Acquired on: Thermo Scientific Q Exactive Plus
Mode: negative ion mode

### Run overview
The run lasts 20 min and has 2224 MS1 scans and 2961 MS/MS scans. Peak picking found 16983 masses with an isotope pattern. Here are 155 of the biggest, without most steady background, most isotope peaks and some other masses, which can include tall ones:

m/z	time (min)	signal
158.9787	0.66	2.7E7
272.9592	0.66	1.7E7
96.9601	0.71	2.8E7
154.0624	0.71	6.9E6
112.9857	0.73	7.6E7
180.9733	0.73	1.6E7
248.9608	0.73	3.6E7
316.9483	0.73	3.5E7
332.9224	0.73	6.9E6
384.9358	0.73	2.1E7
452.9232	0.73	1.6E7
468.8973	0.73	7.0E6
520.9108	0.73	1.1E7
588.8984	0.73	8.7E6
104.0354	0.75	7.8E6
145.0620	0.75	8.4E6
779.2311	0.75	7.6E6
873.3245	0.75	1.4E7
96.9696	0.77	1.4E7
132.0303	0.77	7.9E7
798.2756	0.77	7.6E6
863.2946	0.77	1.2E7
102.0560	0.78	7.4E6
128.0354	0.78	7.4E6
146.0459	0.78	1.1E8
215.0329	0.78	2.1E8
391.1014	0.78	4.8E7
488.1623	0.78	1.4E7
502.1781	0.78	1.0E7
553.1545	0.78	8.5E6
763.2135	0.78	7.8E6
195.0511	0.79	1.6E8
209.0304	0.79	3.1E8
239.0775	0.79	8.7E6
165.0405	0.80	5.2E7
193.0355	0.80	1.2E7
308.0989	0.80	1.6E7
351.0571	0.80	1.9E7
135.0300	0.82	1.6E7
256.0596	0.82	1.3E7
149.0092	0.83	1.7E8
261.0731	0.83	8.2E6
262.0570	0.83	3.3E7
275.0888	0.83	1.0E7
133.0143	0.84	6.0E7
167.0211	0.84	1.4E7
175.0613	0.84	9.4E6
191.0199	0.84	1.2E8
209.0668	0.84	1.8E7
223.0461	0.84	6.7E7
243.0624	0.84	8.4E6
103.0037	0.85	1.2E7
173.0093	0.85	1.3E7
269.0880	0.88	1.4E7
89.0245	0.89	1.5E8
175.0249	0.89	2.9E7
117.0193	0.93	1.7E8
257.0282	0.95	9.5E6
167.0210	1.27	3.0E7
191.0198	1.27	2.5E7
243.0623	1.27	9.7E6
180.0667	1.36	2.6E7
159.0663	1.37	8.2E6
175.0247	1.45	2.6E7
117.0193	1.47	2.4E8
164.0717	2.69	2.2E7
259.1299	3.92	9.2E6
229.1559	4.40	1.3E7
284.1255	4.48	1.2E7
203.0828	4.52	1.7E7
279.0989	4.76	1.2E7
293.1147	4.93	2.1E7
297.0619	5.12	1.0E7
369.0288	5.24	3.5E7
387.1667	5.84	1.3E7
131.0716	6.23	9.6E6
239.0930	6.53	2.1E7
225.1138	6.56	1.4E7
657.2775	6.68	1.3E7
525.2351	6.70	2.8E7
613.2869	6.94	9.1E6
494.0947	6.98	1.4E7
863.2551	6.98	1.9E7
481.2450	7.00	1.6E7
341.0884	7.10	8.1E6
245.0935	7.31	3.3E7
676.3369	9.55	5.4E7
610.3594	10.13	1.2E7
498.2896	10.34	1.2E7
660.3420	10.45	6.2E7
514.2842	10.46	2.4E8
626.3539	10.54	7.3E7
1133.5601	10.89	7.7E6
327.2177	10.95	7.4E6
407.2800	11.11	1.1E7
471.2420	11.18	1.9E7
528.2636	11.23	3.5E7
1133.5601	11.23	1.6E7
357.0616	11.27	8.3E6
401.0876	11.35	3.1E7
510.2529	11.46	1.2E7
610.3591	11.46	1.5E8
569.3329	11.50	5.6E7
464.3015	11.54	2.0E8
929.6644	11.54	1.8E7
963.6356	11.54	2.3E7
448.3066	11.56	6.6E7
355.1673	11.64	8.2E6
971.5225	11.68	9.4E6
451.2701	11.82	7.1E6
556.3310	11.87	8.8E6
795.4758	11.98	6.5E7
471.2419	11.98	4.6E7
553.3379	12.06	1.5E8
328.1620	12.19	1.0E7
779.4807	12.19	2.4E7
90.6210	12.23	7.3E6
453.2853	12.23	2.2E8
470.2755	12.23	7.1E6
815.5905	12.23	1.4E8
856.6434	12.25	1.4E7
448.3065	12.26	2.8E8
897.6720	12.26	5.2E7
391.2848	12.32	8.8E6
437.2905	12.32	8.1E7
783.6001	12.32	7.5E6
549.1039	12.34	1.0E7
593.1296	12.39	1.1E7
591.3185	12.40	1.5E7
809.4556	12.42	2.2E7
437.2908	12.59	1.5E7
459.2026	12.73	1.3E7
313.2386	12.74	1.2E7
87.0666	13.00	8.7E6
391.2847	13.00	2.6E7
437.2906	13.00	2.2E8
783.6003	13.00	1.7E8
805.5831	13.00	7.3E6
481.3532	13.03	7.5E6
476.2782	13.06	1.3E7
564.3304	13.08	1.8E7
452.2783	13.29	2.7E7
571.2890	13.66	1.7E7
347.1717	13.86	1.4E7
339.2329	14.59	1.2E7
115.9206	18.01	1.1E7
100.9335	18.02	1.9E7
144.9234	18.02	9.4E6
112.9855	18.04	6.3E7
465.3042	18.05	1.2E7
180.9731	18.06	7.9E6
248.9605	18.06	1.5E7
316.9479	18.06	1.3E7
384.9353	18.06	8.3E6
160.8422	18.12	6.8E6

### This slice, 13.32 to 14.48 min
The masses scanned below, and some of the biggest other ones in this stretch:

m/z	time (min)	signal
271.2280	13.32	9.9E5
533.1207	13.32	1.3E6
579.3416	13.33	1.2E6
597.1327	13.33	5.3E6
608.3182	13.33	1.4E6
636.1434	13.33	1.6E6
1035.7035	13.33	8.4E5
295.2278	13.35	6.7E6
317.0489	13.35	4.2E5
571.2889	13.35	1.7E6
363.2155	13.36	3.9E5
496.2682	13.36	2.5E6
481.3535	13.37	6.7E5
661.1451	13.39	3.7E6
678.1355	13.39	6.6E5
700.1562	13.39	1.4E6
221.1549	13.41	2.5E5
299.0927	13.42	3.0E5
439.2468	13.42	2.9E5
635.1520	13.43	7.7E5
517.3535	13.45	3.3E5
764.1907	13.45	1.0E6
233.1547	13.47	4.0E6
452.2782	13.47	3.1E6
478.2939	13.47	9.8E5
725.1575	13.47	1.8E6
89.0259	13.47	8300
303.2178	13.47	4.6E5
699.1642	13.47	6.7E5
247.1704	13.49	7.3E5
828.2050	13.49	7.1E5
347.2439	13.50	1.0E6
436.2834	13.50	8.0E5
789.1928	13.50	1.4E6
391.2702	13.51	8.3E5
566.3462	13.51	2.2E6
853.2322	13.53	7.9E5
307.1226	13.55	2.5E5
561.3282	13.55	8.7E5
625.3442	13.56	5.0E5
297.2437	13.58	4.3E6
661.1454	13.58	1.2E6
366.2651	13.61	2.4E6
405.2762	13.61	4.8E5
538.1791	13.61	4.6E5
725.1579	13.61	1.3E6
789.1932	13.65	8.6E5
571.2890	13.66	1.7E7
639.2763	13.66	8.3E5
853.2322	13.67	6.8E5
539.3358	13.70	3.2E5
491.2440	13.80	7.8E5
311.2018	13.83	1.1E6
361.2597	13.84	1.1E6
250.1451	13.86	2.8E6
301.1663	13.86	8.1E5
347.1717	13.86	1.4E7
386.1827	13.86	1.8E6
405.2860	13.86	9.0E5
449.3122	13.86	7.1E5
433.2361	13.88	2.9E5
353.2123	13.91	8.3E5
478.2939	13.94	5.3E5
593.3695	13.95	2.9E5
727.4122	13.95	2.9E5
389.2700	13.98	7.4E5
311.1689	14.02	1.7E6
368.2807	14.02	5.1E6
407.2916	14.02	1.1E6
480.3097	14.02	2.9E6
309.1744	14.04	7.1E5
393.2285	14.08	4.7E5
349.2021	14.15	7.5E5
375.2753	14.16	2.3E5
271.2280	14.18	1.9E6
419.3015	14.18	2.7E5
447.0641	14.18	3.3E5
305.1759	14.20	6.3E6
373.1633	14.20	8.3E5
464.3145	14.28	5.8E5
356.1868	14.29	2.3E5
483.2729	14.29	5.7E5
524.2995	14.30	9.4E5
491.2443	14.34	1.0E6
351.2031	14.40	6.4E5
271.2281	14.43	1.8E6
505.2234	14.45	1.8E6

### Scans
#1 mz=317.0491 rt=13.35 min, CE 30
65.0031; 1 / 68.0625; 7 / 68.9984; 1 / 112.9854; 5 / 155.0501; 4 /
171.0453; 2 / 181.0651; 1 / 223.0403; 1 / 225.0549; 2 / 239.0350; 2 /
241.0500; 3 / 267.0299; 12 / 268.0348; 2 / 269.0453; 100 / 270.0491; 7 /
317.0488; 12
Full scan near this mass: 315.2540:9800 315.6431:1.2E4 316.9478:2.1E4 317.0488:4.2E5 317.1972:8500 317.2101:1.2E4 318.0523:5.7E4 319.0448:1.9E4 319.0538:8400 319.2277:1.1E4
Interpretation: Level 4: C16H14O5S | [M-H]-.
Annotated peaks:
  m/z 317.0488 precursor
  m/z 269.0453 C15H9O5- (CH4S lost)

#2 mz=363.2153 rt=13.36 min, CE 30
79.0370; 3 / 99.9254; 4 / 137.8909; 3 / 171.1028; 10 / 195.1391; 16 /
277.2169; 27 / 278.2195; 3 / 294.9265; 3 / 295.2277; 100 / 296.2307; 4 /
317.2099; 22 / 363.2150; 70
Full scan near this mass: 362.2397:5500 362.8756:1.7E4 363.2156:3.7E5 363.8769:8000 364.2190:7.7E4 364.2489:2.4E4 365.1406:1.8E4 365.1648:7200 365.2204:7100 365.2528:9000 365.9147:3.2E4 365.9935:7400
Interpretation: Tentative composition C19H32NaO5-. Likely class: Fatty Acyls. This ion alone may not settle the call.
Annotated peaks:
  m/z 363.2150 precursor
  m/z 317.2099 C18H30NaO3- (CH2O2 lost)
  m/z 295.2277 C18H31O3- (CHNaO2 lost)
  m/z 277.2169 C18H29O2- (CH3NaO3 lost)
  m/z 195.1391 C12H19O2- (C7H13NaO3 lost)
  m/z 171.1028 C9H15O3- (C10H17NaO2 lost)

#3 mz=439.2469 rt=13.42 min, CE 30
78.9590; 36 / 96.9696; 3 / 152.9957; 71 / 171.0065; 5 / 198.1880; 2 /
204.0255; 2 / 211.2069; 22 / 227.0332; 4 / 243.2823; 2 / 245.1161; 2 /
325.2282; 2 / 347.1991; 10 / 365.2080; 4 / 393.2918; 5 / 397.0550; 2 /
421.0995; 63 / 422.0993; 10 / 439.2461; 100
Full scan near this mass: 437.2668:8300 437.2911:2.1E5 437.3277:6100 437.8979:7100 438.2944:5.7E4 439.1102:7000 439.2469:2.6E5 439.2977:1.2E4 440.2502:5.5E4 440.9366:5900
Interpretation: Tentatively the lipid LPG O-14:1 (C20H41O8P, [M-H]-).
Annotated peaks:
  m/z 439.2461 precursor
  m/z 347.1991 C17H32O5P- (C3H8O3 lost)
  m/z 227.0332 C6H12O7P-
  m/z 211.2069 C14H27O-
  m/z 171.0065 C3H8O6P-
  m/z 152.9957 C3H6O5P-
  m/z 96.9696 H2O4P-
  m/z 78.9590 O3P-

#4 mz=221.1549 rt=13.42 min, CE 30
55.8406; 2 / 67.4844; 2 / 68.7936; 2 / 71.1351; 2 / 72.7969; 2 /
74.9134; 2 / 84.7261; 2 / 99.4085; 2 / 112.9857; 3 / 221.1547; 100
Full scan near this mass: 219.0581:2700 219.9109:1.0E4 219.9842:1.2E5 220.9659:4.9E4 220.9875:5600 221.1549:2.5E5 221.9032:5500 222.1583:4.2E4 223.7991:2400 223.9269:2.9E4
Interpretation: Tentative composition C14H21O2-. This scan alone may not settle the call.

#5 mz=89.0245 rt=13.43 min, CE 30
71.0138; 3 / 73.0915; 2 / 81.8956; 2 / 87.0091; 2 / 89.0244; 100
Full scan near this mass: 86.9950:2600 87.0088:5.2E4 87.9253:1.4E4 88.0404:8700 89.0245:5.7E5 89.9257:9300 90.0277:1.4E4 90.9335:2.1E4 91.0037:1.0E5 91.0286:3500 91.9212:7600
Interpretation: [M-H]- of C3H6O3; a weak lead is Dihydroxyacetone, O=C(CO)CO or something close to it.

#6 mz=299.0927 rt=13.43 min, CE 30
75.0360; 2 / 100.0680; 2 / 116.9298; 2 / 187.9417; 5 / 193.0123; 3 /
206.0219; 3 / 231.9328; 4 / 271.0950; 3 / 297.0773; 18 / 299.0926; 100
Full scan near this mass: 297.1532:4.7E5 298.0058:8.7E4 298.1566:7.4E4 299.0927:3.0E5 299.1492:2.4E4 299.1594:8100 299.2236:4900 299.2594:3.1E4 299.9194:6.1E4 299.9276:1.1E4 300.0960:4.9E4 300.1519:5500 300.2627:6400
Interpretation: Tentative composition C17H15O5-.

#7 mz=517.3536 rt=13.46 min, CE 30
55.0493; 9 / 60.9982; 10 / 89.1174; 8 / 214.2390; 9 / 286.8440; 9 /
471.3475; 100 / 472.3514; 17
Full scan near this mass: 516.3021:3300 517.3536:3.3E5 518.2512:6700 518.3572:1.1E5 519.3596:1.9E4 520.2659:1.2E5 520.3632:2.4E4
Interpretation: Composition C31H49O6-; not identified further. Likely class: Prenol lipids.
Annotated peaks:
  m/z 471.3475 C30H47O4- (CH2O2 lost)

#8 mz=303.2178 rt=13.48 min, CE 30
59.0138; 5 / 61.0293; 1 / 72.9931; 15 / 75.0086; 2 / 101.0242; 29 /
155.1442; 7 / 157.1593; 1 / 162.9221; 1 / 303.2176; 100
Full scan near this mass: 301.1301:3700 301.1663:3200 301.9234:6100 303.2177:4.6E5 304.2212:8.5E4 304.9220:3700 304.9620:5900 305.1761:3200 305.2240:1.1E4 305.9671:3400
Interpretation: Ion C16H31O5-, likely [M-H]- of C16H32O5; structure open. Likely class: Carboxylic acids and derivatives.
Annotated peaks:
  m/z 303.2176 precursor
  m/z 157.1593 C10H21O- (C6H10O4 lost)
  m/z 155.1442 C10H19O- (C6H12O4 lost)
  m/z 101.0242 C4H5O3-
  m/z 75.0086 C2H3O3-
  m/z 72.9931 C2HO3-
  m/z 59.0138 C2H3O2-
Structure candidates for C16H32O5 [M-H]-, most likely first:
  2-[2-(2-decoxyethoxy)ethoxy]acetic acid, CCCCCCCCCCOCCOCCOCC(=O)O (in silico): 0.19
  2-(1-decoxy-3-methoxypropan-2-yl)oxyacetic acid, CCCCCCCCCCOCC(COC)OCC(=O)O: 0.03
  CCCCCC(CCC)COCCOCCOCC(=O)O (in silico): 0.03
  something else: 0.75

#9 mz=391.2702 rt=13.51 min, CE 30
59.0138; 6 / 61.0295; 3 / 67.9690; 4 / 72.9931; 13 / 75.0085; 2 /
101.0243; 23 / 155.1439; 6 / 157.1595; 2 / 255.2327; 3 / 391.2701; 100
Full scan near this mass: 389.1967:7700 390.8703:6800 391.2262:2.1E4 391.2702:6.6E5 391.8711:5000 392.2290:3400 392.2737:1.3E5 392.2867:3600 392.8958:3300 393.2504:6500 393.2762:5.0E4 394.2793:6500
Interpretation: Composition C20H39O7-; not identified further. Likely class: Carboxylic acids and derivatives.
Annotated peaks:
  m/z 391.2701 precursor
  m/z 255.2327 C16H31O2- (C4H8O5 lost)
  m/z 157.1595 C10H21O-
  m/z 155.1439 C10H19O-
  m/z 101.0243 C4H5O3-
  m/z 75.0085 C2H3O3-
  m/z 72.9931 C2HO3-
  m/z 61.0295 C2H5O2-
  m/z 59.0138 C2H3O2-

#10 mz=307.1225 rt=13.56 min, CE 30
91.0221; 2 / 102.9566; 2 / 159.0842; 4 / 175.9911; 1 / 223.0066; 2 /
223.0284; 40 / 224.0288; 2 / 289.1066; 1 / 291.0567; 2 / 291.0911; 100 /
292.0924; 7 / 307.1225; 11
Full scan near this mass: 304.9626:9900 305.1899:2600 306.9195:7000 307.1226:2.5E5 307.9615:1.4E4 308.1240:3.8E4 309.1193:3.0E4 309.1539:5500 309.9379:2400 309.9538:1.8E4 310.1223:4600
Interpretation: Best formula C13H24O6S as [M-H]-; not identified further.
Annotated peaks:
  m/z 307.1225 precursor
  m/z 291.0911 C12H19O6S- (CH4 lost)
  m/z 223.0284 C7H11O6S- (C6H12 lost)
  m/z 159.0842 C8H15OS- (C5H8O5 lost)

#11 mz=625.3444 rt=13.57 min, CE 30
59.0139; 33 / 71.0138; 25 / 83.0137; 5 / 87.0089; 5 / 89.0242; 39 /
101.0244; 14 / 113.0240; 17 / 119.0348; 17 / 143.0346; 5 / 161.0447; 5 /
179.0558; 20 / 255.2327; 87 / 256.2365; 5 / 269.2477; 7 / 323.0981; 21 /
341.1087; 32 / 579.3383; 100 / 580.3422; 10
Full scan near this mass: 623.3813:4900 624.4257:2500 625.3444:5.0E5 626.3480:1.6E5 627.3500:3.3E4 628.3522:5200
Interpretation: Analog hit: *OCC1OC(OC2OC(CO)C(O)C(O)C2O)C(O)C(O)C1O with * = one 10:0 acyl chain | [M+HCOO]- | delta +84.0939 | +C6H12. Ion C29H53O14-, neutral C28H52O12. The formula is firmer than the structure.
Annotated peaks:
  m/z 579.3383 C28H51O12- (CH2O2 lost)
  m/z 341.1087 C12H21O11-
  m/z 323.0981 C12H19O10-
  m/z 269.2477 C17H33O2-
  m/z 255.2327 C16H31O2-
  m/z 179.0558 C6H11O6-
  m/z 161.0447 C6H9O5-
  m/z 143.0346 C6H7O4-
  m/z 119.0348 C4H7O4-
  m/z 113.0240 C5H5O3-
  m/z 101.0244 C4H5O3-
  m/z 89.0242 C3H5O3-
  m/z 87.0089 C3H3O3-
  m/z 83.0137 C4H3O2-
  m/z 71.0138 C3H3O2-
  m/z 59.0139 C2H3O2-

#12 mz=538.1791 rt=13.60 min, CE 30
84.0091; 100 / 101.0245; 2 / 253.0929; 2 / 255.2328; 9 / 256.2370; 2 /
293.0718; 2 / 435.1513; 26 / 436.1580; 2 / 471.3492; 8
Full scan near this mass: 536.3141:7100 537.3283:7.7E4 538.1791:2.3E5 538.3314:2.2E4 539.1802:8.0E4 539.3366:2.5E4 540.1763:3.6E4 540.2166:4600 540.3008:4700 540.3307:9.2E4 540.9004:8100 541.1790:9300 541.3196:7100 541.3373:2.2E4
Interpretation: Level 4: C21H32NO15-.
Annotated peaks:
  m/z 435.1513 C18H27O12- (C3H5NO3 lost)
  m/z 84.0091 C3H2NO2-

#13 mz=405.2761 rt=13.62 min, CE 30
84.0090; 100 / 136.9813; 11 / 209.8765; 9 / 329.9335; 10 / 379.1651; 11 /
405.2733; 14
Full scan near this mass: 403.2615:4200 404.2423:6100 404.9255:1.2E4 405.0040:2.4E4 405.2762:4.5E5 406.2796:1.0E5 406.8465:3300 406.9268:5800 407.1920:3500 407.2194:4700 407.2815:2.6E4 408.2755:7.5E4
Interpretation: Fragments with one fitting formula: 84.0090 C3H2NO2-. Candidate ion formulas, none certain: C23H37N2O4- 0.19. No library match.

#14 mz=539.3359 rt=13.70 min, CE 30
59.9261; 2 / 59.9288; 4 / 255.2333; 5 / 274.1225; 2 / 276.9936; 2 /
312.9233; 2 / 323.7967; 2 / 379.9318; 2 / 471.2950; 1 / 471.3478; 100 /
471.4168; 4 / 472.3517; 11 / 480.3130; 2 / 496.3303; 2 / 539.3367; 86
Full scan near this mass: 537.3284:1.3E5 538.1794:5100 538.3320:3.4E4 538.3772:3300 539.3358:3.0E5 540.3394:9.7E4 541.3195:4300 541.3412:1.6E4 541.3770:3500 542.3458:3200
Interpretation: Composition C31H48NaO6-; not identified further. This ion alone may not settle the call.
Annotated peaks:
  m/z 539.3367 precursor
  m/z 471.3478 C30H47O4- (CHNaO2 lost)
  m/z 255.2333 C16H31O2-

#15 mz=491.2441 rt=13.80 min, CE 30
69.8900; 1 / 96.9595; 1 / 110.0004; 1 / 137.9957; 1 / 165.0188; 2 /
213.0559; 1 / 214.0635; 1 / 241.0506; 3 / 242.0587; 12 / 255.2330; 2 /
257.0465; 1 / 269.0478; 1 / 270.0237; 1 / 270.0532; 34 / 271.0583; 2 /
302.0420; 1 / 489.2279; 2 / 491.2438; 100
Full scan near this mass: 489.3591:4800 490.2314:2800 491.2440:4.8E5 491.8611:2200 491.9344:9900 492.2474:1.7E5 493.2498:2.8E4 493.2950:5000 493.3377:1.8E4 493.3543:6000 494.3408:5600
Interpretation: Ion C30H35O6-, likely [M-H]- of C30H36O6; structure open.
Annotated peaks:
  m/z 491.2438 precursor
  m/z 270.0532 C15H10O5-•
  m/z 257.0465 C14H9O5-
  m/z 242.0587 C14H10O4-•
  m/z 241.0506 C14H9O4-
  m/z 165.0188 C8H5O4-
Structure candidates for C30H36O6 [M-H]-, most likely first:
  CC1(O)CCC2C(C3C1CCC3(C)C(c1ccccc1)c1c(O)c(C=O)c(O)c(C=O)c1O)C2(C)C: 0.28
  CC1CCC(C(c2ccccc2)c2c(O)c(C=O)c(O)c(C=O)c2O)C2(C)CCC(C(C)(C)O)C=C12: 0.10
  something else: 0.62

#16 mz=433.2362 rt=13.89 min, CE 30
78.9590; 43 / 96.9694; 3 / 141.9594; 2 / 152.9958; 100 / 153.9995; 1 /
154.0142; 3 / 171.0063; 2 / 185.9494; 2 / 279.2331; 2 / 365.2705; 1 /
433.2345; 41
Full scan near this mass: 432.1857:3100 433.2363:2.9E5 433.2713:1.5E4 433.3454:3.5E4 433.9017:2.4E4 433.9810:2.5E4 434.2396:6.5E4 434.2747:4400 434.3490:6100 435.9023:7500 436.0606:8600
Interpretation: Ion C21H38O7P-, likely [M-H]- of C21H39O7P; structure open. Likely class: Glycerophospholipids.
Annotated peaks:
  m/z 433.2345 precursor
  m/z 152.9958 C3H6O5P-
  m/z 78.9590 O3P-

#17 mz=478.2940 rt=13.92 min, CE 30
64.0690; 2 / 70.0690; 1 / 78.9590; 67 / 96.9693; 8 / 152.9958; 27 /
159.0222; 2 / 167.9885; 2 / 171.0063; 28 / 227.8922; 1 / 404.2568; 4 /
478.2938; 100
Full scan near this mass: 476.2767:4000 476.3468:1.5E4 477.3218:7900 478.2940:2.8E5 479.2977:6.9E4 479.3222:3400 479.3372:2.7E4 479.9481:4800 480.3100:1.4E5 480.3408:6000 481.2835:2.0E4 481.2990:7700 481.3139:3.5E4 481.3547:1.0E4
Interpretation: Ion C23H45NO7P-, likely [M-H]- of C23H46NO7P; structure open. Likely class: Glycerophospholipids.
Annotated peaks:
  m/z 478.2938 precursor
  m/z 404.2568 C20H39NO5P- (C3H6O2 lost)
  m/z 171.0063 C3H8O6P-
  m/z 152.9958 C3H6O5P-
  m/z 96.9693 H2O4P-
  m/z 78.9590 O3P-
Structure candidates for C23H46NO7P [M-H]-, most likely first:
  GP-NAE 18:1, CCCCCCCCC=CCCCCCCCC(=O)NCCOP(=O)(O)OCC(O)CO: 0.49
  CCCCCCCCC=CCCCCCCCC(=O)C(CN)OP(=O)(O)OCC(O)CO: 0.08
  something else: 0.43

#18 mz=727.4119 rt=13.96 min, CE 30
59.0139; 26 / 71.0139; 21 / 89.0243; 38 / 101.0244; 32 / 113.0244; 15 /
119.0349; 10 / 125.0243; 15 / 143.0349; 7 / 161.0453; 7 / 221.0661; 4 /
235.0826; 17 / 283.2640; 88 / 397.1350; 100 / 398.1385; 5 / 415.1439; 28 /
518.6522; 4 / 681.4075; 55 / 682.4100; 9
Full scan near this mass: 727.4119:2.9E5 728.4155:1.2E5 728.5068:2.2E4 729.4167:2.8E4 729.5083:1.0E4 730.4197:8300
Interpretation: Composition C34H63O16-; not identified further.
Annotated peaks:
  m/z 681.4075 C33H61O14- (CH2O2 lost)
  m/z 397.1350 C15H25O12-
  m/z 283.2640 C18H35O2-
  m/z 235.0826 C9H15O7-
  m/z 221.0661 C8H13O7-
  m/z 161.0453 C6H9O5-
  m/z 143.0349 C6H7O4-
  m/z 125.0243 C6H5O3-
  m/z 119.0349 C4H7O4-
  m/z 113.0244 C5H5O3-
  m/z 101.0244 C4H5O3-
  m/z 89.0243 C3H5O3-
  m/z 71.0139 C3H3O2-
  m/z 59.0139 C2H3O2-

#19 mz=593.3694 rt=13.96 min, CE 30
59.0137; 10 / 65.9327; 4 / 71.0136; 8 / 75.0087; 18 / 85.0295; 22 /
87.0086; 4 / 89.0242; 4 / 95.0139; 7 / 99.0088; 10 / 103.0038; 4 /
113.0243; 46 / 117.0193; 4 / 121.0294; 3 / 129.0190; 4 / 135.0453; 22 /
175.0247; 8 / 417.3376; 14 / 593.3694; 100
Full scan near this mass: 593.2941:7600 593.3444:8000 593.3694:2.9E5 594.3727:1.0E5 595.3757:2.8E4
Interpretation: Ion C33H53O9-, likely [M-H]- of C33H54O9; structure open.
Annotated peaks:
  m/z 593.3694 precursor
  m/z 417.3376 C27H45O3- (C6H8O6 lost)
  m/z 175.0247 C6H7O6-
  m/z 135.0453 C8H7O2-
  m/z 129.0190 C5H5O4-
  m/z 121.0294 C7H5O2-
  m/z 117.0193 C4H5O4-
  m/z 113.0243 C5H5O3-
  m/z 103.0038 C3H3O4-
  m/z 99.0088 C4H3O3-
  m/z 95.0139 C5H3O2-
  m/z 89.0242 C3H5O3-
  m/z 87.0086 C3H3O3-
  m/z 85.0295 C4H5O2-
  m/z 75.0087 C2H3O3-
  m/z 71.0136 C3H3O2-
  m/z 59.0137 C2H3O2-

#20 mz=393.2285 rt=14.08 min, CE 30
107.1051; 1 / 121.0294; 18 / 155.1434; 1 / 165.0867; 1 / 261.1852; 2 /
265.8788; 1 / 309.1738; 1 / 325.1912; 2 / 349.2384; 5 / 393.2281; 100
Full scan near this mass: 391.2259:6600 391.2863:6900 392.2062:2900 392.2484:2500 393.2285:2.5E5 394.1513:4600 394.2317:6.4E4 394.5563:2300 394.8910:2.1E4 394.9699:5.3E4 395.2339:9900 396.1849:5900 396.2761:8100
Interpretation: Ion C22H33O6-, likely [M-H]- of C22H34O6; structure open. Likely class: Benzene and substituted derivatives.
Annotated peaks:
  m/z 393.2281 precursor
  m/z 349.2384 C21H33O4- (CO2 lost)
  m/z 261.1852 C17H25O2- (C5H8O4 lost)
  m/z 155.1434 C10H19O-
  m/z 121.0294 C7H5O2-

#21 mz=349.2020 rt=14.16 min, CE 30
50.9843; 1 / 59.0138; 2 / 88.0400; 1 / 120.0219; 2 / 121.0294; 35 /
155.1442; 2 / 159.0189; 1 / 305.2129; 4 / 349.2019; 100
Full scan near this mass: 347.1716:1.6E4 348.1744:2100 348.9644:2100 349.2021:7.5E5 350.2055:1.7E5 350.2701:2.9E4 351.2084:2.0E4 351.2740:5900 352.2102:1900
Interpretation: Ion C20H29O5-, likely [M-H]- of C20H30O5; structure open. Likely class: Benzene and substituted derivatives.
Annotated peaks:
  m/z 349.2019 precursor
  m/z 305.2129 C19H29O3- (CO2 lost)
  m/z 155.1442 C10H19O- (C10H10O4 lost)
  m/z 121.0294 C7H5O2-
  m/z 59.0138 C2H3O2-
Structure candidates for C20H30O5 [M-H]-, most likely first:
  CCCCCCCCCCOCCOC(=O)c1ccc(C(=O)O)cc1 (in silico): 0.14
  something else: 0.86

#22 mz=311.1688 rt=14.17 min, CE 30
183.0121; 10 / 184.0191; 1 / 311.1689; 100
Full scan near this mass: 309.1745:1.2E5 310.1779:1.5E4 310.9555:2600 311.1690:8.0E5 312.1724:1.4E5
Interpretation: Ion C17H27O3S-, likely [M-H]- of C17H28O3S; structure open. Likely class: Benzene and substituted derivatives.
Annotated peaks:
  m/z 311.1689 precursor
  m/z 183.0121 C8H7O3S- (C9H20 lost)
Structure candidates for C17H28O3S [M-H]-, most likely first:
  4-undecan-3-ylbenzenesulfonic acid, CCCCCCCCC(CC)c1ccc(S(=O)(=O)O)cc1: 0.13
  4-undecan-6-ylbenzenesulfonic acid, CCCCCC(CCCCC)c1ccc(S(=O)(=O)O)cc1: 0.11
  C11-LAS, CCCCCCC(CCCC)c1ccc(S(=O)(=O)O)cc1: 0.07
  4-undecan-2-ylbenzenesulfonic acid, CCCCCCCCCC(C)c1ccc(S(=O)(=O)O)cc1: 0.07
  something else: 0.62

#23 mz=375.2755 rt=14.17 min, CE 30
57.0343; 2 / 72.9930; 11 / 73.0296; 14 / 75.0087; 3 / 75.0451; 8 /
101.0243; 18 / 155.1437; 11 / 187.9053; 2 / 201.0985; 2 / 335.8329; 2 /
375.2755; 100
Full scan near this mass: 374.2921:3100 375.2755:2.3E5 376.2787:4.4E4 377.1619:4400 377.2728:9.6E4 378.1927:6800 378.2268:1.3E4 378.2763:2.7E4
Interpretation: Ion C20H39O6-, likely [M-H]- of C20H40O6; structure open.
Annotated peaks:
  m/z 375.2755 precursor
  m/z 155.1437 C10H19O-
  m/z 101.0243 C4H5O3-
  m/z 75.0451 C3H7O2-
  m/z 75.0087 C2H3O3-
  m/z 73.0296 C3H5O2-
  m/z 72.9930 C2HO3-
  m/z 57.0343 C3H5O-

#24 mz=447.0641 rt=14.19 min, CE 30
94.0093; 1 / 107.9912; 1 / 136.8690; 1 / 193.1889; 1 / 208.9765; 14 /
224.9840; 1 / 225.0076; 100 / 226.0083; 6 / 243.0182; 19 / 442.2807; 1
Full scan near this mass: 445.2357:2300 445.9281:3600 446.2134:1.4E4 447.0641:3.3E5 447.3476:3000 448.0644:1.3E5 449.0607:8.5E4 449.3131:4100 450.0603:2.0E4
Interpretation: Candidate ion formulas, none certain: C21H14F3N2O4S- 0.43. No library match.

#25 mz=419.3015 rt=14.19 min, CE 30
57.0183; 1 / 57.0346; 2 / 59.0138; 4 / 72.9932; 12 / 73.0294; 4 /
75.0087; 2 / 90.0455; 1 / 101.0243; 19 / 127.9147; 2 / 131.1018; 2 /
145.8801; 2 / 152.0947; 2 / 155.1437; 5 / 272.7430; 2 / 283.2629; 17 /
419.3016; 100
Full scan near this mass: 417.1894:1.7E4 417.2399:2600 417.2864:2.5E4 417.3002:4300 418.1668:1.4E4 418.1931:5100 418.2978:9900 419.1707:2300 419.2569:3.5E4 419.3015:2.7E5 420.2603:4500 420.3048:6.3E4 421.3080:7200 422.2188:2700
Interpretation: Fragments with one fitting formula: 101.0243 C4H5O3-, 75.0087 C2H3O3-, 73.0294 C3H5O2-, 72.9932 C2HO3-, 59.0138 C2H3O2-, 57.0346 C3H5O-. Formula: undetermined. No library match.

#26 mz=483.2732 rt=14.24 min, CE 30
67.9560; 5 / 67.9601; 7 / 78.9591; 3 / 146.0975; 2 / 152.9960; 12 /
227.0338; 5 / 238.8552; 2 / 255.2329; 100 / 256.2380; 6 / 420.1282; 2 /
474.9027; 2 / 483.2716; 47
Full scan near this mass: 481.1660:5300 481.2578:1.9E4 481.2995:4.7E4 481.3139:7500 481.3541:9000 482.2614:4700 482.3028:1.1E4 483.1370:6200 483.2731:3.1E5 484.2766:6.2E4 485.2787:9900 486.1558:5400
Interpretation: Level 3: LPG 16:0 | C22H45O9P | [M-H]-. Branching and the place of the chain on the backbone are not determined.
Annotated peaks:
  m/z 483.2716 precursor
  m/z 255.2329 C16H31O2-
  m/z 152.9960 C3H6O5P-

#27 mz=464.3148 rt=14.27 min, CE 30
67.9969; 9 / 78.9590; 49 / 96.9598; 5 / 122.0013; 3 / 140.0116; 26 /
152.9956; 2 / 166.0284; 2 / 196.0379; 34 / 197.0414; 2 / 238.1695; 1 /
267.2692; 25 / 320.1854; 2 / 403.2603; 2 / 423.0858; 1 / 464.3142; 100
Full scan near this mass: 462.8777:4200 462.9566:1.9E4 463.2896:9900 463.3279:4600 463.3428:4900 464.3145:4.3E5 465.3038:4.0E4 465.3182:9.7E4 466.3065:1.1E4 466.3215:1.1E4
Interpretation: Composition C23H47NO6P-; not identified further. Likely class: Glycerophospholipids.
Annotated peaks:
  m/z 464.3142 precursor
  m/z 267.2692 C18H35O- (C5H12NO5P lost)
  m/z 196.0379 C5H11NO5P-
  m/z 140.0116 C2H7NO4P-
  m/z 122.0013 C2H5NO3P-
  m/z 78.9590 O3P-

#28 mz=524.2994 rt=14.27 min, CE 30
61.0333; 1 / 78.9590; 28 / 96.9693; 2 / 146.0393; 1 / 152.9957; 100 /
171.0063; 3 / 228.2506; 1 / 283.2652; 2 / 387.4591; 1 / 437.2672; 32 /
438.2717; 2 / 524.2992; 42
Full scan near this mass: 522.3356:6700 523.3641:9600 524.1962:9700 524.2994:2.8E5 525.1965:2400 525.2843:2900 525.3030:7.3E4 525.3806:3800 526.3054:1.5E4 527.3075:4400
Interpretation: C24H48NO9P, seen as [M-H]-: LPS 18:0. Class: lysophosphatidylserine.
Annotated peaks:
  m/z 524.2992 precursor
  m/z 437.2672 C21H42O7P- (C3H5NO2 lost)
  m/z 283.2652 C18H35O2-
  m/z 171.0063 C3H8O6P-
  m/z 152.9957 C3H6O5P-
  m/z 78.9590 O3P-

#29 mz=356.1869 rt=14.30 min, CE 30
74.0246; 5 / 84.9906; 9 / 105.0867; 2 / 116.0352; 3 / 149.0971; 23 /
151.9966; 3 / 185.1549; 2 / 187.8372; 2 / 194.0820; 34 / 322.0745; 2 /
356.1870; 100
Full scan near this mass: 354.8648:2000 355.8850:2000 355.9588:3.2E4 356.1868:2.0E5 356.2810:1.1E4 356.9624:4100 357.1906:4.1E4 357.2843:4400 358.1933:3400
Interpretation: Tentative composition C21H26NO4-.
Annotated peaks:
  m/z 356.1870 precursor
  m/z 194.0820 C10H12NO3- (C11H14O lost)
  m/z 185.1549 C11H21O2- (C10H5NO2 lost)
  m/z 149.0971 C10H13O-
  m/z 116.0352 C4H6NO3-
  m/z 74.0246 C2H4NO2-

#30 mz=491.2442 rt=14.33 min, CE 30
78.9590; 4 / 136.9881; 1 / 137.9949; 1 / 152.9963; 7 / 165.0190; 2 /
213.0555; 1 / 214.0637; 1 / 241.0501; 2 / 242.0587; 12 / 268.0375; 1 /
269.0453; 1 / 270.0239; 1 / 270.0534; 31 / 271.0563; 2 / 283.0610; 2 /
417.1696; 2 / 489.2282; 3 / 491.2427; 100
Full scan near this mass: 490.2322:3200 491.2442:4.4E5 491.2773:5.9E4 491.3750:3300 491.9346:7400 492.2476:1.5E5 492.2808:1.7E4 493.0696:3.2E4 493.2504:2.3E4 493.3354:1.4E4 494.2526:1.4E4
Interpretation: Ion C30H35O6-, likely [M-H]- of C30H36O6; structure open.
Annotated peaks:
  m/z 491.2427 precursor
  m/z 417.1696 C26H25O5- (C4H10O lost)
  m/z 283.0610 C16H11O5-
  m/z 270.0534 C15H10O5-•
  m/z 242.0587 C14H10O4-•
  m/z 241.0501 C14H9O4-
  m/z 165.0190 C8H5O4-
Structure candidates for C30H36O6 [M-H]-, most likely first:
  CC1(O)CCC2C(C3C1CCC3(C)C(c1ccccc1)c1c(O)c(C=O)c(O)c(C=O)c1O)C2(C)C: 0.28
  CC1CCC(C(c2ccccc2)c2c(O)c(C=O)c(O)c(C=O)c2O)C2(C)CCC(C(C)(C)O)C=C12: 0.10
  something else: 0.62

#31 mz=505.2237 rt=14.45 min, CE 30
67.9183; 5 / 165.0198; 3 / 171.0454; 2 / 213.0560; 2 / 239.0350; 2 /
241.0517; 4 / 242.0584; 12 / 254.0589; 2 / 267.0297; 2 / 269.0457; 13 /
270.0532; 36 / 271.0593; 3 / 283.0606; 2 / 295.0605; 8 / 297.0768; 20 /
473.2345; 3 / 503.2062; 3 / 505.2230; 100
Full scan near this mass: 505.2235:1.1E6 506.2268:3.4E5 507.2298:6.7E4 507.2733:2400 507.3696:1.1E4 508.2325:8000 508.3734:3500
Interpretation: Ion C30H33O7-, likely [M-H]- of C30H34O7; structure open.
Annotated peaks:
  m/z 505.2230 precursor
  m/z 297.0768 C17H13O5-
  m/z 295.0605 C17H11O5-
  m/z 283.0606 C16H11O5-
  m/z 270.0532 C15H10O5-•
  m/z 269.0457 C15H9O5-
  m/z 242.0584 C14H10O4-•
  m/z 213.0560 C13H9O3-
  m/z 171.0454 C11H7O2-
  m/z 165.0198 C8H5O4-

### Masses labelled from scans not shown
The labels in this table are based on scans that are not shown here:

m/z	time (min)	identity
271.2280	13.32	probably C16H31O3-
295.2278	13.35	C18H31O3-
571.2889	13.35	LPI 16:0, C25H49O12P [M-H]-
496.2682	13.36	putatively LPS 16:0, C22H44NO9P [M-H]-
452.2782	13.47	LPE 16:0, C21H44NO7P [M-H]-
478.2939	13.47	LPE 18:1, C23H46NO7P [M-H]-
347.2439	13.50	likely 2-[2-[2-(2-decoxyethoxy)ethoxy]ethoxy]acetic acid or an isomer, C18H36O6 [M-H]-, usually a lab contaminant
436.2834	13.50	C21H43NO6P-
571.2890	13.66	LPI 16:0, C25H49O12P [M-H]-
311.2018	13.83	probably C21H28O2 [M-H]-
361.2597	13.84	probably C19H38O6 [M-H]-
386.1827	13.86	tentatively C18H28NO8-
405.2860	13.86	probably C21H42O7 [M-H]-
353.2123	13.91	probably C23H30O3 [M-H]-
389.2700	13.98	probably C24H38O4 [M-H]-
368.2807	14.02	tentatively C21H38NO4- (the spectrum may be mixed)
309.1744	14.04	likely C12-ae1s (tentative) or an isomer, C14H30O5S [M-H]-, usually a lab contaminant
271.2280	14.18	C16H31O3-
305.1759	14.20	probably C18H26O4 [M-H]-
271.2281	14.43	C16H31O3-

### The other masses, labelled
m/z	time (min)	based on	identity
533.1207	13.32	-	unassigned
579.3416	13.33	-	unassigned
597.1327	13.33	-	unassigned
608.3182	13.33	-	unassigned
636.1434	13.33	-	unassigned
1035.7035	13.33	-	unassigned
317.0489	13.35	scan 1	probably C16H14O5S [M-H]-
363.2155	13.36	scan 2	tentatively C19H32NaO5-
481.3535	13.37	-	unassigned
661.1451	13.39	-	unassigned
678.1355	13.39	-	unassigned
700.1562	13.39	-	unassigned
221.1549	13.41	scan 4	tentatively C14H21O2-
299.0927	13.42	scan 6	tentatively C17H15O5-
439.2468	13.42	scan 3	tentatively LPG O-14:1, C20H41O8P [M-H]-
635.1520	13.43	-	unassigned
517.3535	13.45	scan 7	C31H49O6-
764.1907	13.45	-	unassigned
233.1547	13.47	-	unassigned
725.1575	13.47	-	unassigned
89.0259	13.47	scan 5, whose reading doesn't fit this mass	unassigned
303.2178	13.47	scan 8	probably C16H32O5 [M-H]-
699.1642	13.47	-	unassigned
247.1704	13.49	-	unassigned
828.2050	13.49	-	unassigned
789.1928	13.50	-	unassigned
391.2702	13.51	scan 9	C20H39O7-
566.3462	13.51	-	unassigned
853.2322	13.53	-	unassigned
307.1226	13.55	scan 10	probably C13H24O6S [M-H]-
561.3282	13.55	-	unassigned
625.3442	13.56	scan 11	probably C28H52O12 [M+HCOO]-
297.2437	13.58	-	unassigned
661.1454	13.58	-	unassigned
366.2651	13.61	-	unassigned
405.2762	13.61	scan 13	unassigned
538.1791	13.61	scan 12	C21H32NO15-
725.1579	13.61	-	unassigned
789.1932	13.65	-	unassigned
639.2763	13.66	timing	probably [M-H+HCOONa]- of the molecule that gives 571.2890 (LPI 16:0)
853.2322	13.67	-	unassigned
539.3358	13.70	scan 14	probably C31H48NaO6-
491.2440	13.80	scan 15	probably C30H36O6 [M-H]-
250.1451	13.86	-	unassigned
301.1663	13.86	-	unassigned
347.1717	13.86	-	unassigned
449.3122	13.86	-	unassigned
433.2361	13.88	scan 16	probably C21H39O7P [M-H]-
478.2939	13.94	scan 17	probably C23H46NO7P [M-H]-
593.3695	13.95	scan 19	probably C33H54O9 [M-H]-
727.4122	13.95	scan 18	C34H63O16-
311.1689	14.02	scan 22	probably C17H28O3S [M-H]-
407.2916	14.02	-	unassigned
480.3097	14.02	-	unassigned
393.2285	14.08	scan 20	probably C22H34O6 [M-H]-
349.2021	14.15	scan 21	probably C20H30O5 [M-H]-
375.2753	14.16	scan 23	probably C20H40O6 [M-H]-
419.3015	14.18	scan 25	unassigned
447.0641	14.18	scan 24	unassigned
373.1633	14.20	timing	probably [M-H+HCOONa]- of the molecule that gives 305.1759 (C18H26O4)
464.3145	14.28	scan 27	C23H47NO6P-
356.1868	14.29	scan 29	tentatively C21H26NO4-
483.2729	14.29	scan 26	LPG 16:0, C22H45O9P [M-H]-
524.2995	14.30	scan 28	putatively LPS 18:0, C24H48NO9P [M-H]-
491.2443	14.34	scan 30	probably C30H36O6 [M-H]-
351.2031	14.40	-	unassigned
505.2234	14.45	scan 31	probably C30H34O7 [M-H]-

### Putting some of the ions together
- At 13.66 min, 2 masses probably come from one molecule, LPI 16:0 (C25H49O12P): 571.2890 [M-H]- and 639.2763 [M-H+HCOONa]-.
- At 14.20 min, 2 masses probably come from one molecule, C18H26O4: 305.1759 [M-H]- and 373.1633 [M-H+HCOONa]-.